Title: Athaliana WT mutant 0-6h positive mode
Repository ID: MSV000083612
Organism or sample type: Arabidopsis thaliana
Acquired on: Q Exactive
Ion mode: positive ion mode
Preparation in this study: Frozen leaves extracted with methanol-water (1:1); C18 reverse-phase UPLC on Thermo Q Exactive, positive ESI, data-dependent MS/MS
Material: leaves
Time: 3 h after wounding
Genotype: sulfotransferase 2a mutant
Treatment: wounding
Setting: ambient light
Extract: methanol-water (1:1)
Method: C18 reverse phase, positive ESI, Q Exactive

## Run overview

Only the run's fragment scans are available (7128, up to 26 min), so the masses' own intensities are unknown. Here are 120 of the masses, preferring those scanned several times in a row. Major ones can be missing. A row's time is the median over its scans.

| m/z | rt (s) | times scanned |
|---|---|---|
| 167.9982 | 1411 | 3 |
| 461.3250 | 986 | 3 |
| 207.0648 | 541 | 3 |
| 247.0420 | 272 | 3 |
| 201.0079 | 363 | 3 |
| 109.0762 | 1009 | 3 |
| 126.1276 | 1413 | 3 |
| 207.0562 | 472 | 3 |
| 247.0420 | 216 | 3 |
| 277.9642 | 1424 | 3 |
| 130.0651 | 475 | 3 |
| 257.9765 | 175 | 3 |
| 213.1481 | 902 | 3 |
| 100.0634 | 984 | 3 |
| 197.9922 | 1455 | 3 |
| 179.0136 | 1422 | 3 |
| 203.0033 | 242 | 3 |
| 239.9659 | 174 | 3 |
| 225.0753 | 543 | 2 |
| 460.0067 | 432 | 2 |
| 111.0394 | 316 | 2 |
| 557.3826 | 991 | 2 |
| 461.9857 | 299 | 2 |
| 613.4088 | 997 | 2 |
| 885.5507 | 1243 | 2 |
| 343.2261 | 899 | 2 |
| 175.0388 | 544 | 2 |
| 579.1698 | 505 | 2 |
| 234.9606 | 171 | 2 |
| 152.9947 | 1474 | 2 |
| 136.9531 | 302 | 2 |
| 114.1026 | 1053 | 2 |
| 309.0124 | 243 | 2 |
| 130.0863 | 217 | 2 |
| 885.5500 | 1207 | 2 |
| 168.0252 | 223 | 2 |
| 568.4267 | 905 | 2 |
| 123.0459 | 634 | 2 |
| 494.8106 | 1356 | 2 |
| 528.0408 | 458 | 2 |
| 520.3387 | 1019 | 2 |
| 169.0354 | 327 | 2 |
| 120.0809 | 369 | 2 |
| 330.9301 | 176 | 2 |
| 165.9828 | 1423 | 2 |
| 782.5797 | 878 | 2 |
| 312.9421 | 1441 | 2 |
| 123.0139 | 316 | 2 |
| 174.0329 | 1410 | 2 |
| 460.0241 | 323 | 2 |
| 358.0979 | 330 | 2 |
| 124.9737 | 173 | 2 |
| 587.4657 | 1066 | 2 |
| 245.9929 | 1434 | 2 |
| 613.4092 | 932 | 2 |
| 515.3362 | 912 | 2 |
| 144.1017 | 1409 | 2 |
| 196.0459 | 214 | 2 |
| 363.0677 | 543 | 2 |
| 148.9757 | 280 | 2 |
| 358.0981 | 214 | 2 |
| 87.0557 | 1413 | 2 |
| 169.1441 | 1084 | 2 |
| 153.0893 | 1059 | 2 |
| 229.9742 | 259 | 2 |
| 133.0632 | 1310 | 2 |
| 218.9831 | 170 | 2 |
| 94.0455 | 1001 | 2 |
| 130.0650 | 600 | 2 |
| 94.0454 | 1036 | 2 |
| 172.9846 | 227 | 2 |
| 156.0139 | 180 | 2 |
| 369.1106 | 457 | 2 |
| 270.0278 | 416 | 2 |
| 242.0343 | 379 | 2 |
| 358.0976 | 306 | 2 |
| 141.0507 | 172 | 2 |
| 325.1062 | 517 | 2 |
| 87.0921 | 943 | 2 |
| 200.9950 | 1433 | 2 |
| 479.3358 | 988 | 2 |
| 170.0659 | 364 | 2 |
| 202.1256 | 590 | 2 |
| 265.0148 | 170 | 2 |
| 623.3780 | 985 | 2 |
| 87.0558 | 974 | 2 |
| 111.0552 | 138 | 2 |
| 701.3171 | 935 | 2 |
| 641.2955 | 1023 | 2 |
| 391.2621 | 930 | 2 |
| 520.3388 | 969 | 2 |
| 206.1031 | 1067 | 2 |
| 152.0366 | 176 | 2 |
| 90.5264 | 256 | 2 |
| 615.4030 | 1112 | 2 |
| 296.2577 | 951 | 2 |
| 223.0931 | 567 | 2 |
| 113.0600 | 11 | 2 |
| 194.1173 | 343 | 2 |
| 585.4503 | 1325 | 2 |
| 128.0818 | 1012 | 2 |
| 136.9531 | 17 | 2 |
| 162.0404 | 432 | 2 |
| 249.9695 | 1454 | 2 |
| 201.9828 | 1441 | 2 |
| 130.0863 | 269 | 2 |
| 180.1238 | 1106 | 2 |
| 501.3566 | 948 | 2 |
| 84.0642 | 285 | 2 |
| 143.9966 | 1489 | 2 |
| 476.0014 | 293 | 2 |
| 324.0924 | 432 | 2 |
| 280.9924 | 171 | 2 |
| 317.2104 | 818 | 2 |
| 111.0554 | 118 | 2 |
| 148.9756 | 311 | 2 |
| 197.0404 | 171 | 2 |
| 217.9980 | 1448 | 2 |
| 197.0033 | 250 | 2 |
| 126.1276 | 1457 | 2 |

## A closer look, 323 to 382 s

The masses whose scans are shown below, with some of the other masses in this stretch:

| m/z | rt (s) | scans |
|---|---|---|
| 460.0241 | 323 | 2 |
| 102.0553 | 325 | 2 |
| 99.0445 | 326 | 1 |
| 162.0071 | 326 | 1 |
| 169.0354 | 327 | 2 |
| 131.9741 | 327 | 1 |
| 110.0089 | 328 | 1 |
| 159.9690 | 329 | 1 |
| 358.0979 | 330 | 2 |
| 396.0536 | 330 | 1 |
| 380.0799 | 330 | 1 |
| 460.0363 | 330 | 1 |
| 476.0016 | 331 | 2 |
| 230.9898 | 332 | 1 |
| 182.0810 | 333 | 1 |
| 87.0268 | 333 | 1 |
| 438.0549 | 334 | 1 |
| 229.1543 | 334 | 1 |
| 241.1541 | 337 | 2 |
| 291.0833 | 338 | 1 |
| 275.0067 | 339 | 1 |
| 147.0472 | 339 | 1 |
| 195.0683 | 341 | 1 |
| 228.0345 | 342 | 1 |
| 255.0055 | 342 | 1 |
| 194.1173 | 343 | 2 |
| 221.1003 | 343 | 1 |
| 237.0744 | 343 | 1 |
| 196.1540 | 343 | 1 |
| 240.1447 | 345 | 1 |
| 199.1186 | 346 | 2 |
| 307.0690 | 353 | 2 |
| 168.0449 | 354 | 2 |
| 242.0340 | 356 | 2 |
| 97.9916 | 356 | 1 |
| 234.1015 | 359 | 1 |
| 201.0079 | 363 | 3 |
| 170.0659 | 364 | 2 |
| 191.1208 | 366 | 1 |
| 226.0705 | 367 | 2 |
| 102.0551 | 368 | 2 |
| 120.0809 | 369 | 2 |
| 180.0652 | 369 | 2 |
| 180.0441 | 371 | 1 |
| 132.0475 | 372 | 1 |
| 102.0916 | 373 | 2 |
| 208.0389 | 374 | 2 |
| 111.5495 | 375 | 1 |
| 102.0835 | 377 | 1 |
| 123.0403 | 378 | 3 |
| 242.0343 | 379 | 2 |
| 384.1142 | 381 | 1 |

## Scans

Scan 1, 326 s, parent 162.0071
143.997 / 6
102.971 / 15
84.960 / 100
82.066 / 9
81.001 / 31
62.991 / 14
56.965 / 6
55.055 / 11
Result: Likely calcium adduct ion: CaC3H8NO4+.

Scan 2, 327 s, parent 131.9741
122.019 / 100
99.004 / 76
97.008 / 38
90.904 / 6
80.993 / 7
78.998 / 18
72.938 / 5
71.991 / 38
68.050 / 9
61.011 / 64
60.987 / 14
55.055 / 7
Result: Formula: undetermined. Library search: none.

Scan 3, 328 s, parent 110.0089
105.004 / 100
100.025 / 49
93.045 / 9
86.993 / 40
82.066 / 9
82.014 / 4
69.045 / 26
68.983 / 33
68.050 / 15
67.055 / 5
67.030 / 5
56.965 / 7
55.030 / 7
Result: Likely magnesium adduct ion: MgC3H4NO2+.

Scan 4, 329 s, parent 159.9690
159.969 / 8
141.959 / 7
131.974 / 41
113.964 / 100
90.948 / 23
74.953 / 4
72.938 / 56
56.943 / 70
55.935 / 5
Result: Likely inorganic or metal-containing ion.

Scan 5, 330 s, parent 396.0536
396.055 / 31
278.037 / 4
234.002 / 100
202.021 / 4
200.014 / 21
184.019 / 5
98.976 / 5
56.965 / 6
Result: Ion formula probably C15H19NNaO6S2+.
Ranked candidates for C15H19NO6S2 [M+Na]+: OCC1OC(SC(CC(=S)c2ccccc2)=NO)C(O)C(O)C1O (in silico), p=0.17; other, p=0.83
Fragment ions: 98.976 = H3O4S+; 184.019 = C9H7NNaS+; 200.014 = C9H7NNaOS+; 396.055 = precursor

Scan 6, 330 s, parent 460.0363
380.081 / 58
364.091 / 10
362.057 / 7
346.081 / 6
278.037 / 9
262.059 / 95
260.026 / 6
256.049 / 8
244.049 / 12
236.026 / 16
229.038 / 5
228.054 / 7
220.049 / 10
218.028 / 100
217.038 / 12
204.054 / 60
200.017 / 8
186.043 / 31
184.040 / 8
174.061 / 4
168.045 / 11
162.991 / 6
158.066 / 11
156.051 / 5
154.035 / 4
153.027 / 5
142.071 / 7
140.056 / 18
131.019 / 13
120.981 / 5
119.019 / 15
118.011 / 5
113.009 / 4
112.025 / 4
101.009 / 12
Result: Likely Glucoraphanin, C[S+]([O-])CCCCC(=NOS(=O)(=O)O)SC1OC(CO)C(O)C(O)C1O or a close isomer (C12H23NO10S3, [M+Na]+).
Ranked candidates for C12H23NO10S3 [M+Na]+: Glucoraphanin, C[S+]([O-])CCCCC(=NOS(=O)(=O)O)SC1OC(CO)C(O)C(O)C1O, p=0.26; other, p=0.74
Fragment ions: 112.025 = CH6NO5+; 118.011 = CH5NNaO4+; 140.056 = C3H10NO5+; 154.035 = C3H8NO6+; 156.051 = C3H10NO6+; 186.043 = C4H12NO5S+; 217.038 = C5H13O7S+; 228.054 = C6H14NO6S+; 229.038 = C6H13O7S+; 244.049 = C6H14NO7S+; 256.049 = C7H14NO7S+; 260.026 = C6H14NO6S2+; 262.059 = C6H16NO8S+; 278.037 = C6H16NO7S2+; 346.081 = C10H20NO10S+; 380.081 = C12H23NNaO7S2+

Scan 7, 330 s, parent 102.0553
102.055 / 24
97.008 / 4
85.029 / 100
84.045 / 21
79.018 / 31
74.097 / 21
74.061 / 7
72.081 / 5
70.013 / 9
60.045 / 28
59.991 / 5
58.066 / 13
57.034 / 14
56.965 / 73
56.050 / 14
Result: C4H8NO2+; most likely C4H7NO2 as [M+H]+. No structure assigned.
Ranked candidates for C4H7NO2 [M+H]+: Acetoacetamide, CC(=O)CC(N)=O, p=0.17; other, p=0.83
Fragment ions: 56.050 = C3H6N+; 57.034 = C3H5O+; 58.066 = C3H8N+; 60.045 = C2H6NO+; 74.061 = C3H8NO+; 84.045 = C4H6NO+; 85.029 = C4H5O2+; 102.055 = precursor

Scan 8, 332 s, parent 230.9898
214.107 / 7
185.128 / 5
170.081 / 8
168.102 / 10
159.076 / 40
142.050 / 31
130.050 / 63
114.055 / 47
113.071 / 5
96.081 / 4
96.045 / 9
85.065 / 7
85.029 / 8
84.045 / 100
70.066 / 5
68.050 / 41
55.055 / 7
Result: Ion formula probably C6H8KO7+. This ion alone may not settle the call. Some main peaks are unassigned, so the spectrum may be mixed.

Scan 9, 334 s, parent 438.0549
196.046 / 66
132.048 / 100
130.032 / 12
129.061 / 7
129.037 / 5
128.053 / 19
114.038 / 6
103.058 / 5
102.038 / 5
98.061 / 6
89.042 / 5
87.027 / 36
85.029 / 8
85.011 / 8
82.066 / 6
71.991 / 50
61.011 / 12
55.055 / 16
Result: Elutes with scan 6, and together they fit one molecule, C12H23NO10S3, as [M+Na]+ there and [M+H]+ here. Neutral formula C12H23NO10S3 ([M+H]+); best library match Glucoraphanin, SMILES CS(=O)CCCCC(=NOS(=O)(=O)O)SC1OC(CO)C(O)C(O)C1O. Class: Organooxygen compounds.
Fragment ions: 55.055 = C4H7+; 61.011 = C2H5S+; 71.991 = C2H2NS+; 82.066 = C5H8N+; 85.011 = C4H5S+; 85.029 = C4H5O2+; 87.027 = C4H7S+; 89.042 = C4H9S+; 98.061 = C5H8NO+; 102.038 = C4H8NS+; 103.058 = C5H11S+; 114.038 = C5H8NS+; 128.053 = C6H10NS+; 129.037 = C6H9OS+; 130.032 = C5H8NOS+; 132.048 = C5H10NOS+

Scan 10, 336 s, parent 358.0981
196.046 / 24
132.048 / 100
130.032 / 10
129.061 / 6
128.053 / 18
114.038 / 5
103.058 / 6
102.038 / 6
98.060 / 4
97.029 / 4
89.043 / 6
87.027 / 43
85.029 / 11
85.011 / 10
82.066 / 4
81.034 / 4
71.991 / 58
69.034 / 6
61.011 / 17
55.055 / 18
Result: [M+H]+ of C12H23NO7S2; a weak lead is CS(=O)CCCCC(=NO)SC1OC(CO)C(O)C(O)C1O or something close to it. Likely class: Organooxygen compounds.
Ranked candidates for C12H23NO7S2 [M+H]+: CS(=O)CCCCC(=NO)SC1OC(CO)C(O)C(O)C1O, p=0.41; other, p=0.59
Fragment ions: 55.055 = C4H7+; 61.011 = C2H5S+; 69.034 = C4H5O+; 71.991 = C2H2NS+; 81.034 = C5H5O+; 82.066 = C5H8N+; 85.011 = C4H5S+; 85.029 = C4H5O2+; 87.027 = C4H7S+; 89.043 = C4H9S+; 97.029 = C5H5O2+; 98.060 = C5H8NO+; 102.038 = C4H8NS+; 103.058 = C5H11S+; 114.038 = C5H8NS+; 128.053 = C6H10NS+; 130.032 = C5H8NOS+; 132.048 = C5H10NOS+

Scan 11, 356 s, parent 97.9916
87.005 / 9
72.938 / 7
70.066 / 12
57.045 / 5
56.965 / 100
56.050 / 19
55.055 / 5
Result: Formula: undetermined. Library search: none.

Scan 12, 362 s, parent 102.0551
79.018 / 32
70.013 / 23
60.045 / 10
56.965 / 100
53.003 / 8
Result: Ion formula probably C4H8NO2+. Some main peaks are unassigned, so the spectrum may be mixed.

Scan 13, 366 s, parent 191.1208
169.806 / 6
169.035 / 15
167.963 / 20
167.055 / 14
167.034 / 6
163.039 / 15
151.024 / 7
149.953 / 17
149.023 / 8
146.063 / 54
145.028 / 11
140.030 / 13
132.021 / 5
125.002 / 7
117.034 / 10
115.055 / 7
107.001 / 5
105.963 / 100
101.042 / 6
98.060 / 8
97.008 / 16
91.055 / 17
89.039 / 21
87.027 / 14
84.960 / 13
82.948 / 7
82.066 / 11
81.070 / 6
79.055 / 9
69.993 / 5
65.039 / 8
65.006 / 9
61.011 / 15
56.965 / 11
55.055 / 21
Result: Precursor loses C2H7N to 146.063. Small ions: 55.055 C4H7+. Formula: undetermined. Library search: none.

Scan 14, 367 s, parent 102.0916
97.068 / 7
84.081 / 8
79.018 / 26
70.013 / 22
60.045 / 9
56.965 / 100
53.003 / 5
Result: Ion formula probably C5H12NO+. This ion alone may not settle the call. Some main peaks are unassigned, so the spectrum may be mixed.

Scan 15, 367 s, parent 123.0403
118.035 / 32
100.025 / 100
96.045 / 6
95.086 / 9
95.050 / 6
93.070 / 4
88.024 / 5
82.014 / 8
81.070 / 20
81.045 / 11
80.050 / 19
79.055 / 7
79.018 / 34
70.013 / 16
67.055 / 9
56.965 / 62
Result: Formula: undetermined. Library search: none.

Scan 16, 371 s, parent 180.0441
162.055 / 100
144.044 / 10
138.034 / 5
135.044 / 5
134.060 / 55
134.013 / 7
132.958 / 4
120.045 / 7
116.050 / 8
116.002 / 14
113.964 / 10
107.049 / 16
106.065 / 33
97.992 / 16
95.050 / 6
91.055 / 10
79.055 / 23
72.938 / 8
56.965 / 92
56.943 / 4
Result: Likely calcium adduct ion: CaC6H10N3O+. This scan alone may not settle the call.

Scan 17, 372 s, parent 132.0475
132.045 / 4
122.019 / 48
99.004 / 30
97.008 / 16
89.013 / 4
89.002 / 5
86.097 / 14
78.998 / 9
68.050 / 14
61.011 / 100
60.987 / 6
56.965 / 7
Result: Ion formula probably C5H10NOS+.
Ranked candidates for C5H9NOS [M+H]+: 3-cyanopropyl-methyl-oxidosulfanium, C[S+]([O-])CCCC#N, p=0.42; other, p=0.58
Fragment ions: 61.011 = C2H5S+; 68.050 = C4H6N+

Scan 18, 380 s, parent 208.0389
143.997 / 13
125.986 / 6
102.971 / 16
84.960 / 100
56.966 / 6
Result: Likely inorganic or metal-containing ion.

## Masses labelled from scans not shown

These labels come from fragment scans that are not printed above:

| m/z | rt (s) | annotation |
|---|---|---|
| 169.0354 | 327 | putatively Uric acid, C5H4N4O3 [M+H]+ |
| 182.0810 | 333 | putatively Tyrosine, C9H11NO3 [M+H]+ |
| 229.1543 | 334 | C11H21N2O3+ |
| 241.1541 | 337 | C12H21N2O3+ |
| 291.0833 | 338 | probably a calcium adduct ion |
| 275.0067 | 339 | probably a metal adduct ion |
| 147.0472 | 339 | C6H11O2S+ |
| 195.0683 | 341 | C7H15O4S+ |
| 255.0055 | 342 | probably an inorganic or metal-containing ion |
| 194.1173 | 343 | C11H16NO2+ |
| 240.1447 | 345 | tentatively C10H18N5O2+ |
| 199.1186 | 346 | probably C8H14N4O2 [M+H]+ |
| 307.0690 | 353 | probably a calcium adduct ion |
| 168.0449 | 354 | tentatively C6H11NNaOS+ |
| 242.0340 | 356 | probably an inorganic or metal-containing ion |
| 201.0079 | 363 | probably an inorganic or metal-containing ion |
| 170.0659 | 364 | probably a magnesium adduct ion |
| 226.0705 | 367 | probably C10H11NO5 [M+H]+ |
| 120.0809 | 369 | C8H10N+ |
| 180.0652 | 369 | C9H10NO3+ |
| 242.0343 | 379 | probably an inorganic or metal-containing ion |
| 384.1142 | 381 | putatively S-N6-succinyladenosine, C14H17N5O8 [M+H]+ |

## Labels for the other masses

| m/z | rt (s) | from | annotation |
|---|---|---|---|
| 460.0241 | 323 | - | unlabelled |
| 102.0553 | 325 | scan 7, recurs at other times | probably C4H7NO2 [M+H]+ (perhaps background, or a peak's tail) |
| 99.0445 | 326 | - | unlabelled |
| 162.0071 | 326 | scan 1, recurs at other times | probably a calcium adduct ion (perhaps background, or a peak's tail) |
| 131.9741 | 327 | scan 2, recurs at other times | unlabelled (perhaps background, or a peak's tail) |
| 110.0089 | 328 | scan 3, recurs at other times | probably a magnesium adduct ion (perhaps background, or a peak's tail) |
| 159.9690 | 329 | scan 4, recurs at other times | probably an inorganic or metal-containing ion (perhaps background, or a peak's tail) |
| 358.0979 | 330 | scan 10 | tentatively CS(=O)CCCCC(=NO)SC1OC(CO)C(O)C(O)C1O or an isomer, C12H23NO7S2 [M+H]+ |
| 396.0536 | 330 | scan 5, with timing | tentatively C15H19NNaO6S2+, though it may just be [M+K]+ of the molecule that gives 358.0979 (tentatively CS(=O)CCCCC(=NO)SC1OC(CO)C(O)C(O)C1O or an isomer) |
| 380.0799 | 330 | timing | probably [M+Na]+ of the molecule that gives 358.0979 (tentatively CS(=O)CCCCC(=NO)SC1OC(CO)C(O)C(O)C1O or an isomer) |
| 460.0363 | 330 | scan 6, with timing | probably [M+Na]+ of the molecule that gives 438.0549 (putatively Glucoraphanin) |
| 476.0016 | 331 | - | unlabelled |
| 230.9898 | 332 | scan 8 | tentatively C6H8KO7+ (the spectrum may be mixed) |
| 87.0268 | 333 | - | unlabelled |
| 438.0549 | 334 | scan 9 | putatively Glucoraphanin, C12H23NO10S3 [M+H]+ |
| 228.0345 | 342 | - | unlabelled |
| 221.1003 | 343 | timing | probably [M+Na]+ of the molecule that gives 199.1186 (C8H14N4O2) |
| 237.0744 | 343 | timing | probably [M+K]+ of the molecule that gives 199.1186 (C8H14N4O2) |
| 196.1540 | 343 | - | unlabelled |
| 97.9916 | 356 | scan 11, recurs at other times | unlabelled (perhaps background, or a peak's tail) |
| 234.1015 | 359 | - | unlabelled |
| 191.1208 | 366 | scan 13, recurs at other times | unlabelled (perhaps background, or a peak's tail) |
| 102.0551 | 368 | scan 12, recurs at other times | tentatively C4H8NO2+ (the spectrum may be mixed) (perhaps background, or a peak's tail) |
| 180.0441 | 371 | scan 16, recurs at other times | probably a calcium adduct ion (perhaps background, or a peak's tail) |
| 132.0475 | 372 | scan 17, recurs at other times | tentatively C5H10NOS+ (perhaps background, or a peak's tail) |
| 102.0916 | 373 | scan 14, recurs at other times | tentatively C5H12NO+ (the spectrum may be mixed) (perhaps background, or a peak's tail) |
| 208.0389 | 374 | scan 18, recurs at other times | probably an inorganic or metal-containing ion (perhaps background, or a peak's tail) |
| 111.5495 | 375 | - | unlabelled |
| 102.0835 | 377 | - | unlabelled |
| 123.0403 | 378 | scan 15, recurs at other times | unlabelled (perhaps background, or a peak's tail) |

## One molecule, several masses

- At 330 s, 2 masses probably come from one molecule, tentatively CS(=O)CCCCC(=NO)SC1OC(CO)C(O)C(O)C1O or an isomer (C12H23NO7S2): 358.0979 [M+H]+ and 380.0799 [M+Na]+.
- At 334 s, 2 masses probably come from one molecule, putatively Glucoraphanin (C12H23NO10S3): 438.0549 [M+H]+ and 460.0363 [M+Na]+.
- At 346 s, 3 masses probably come from one molecule, C8H14N4O2: 199.1186 [M+H]+, 221.1003 [M+Na]+ and 237.0744 [M+K]+.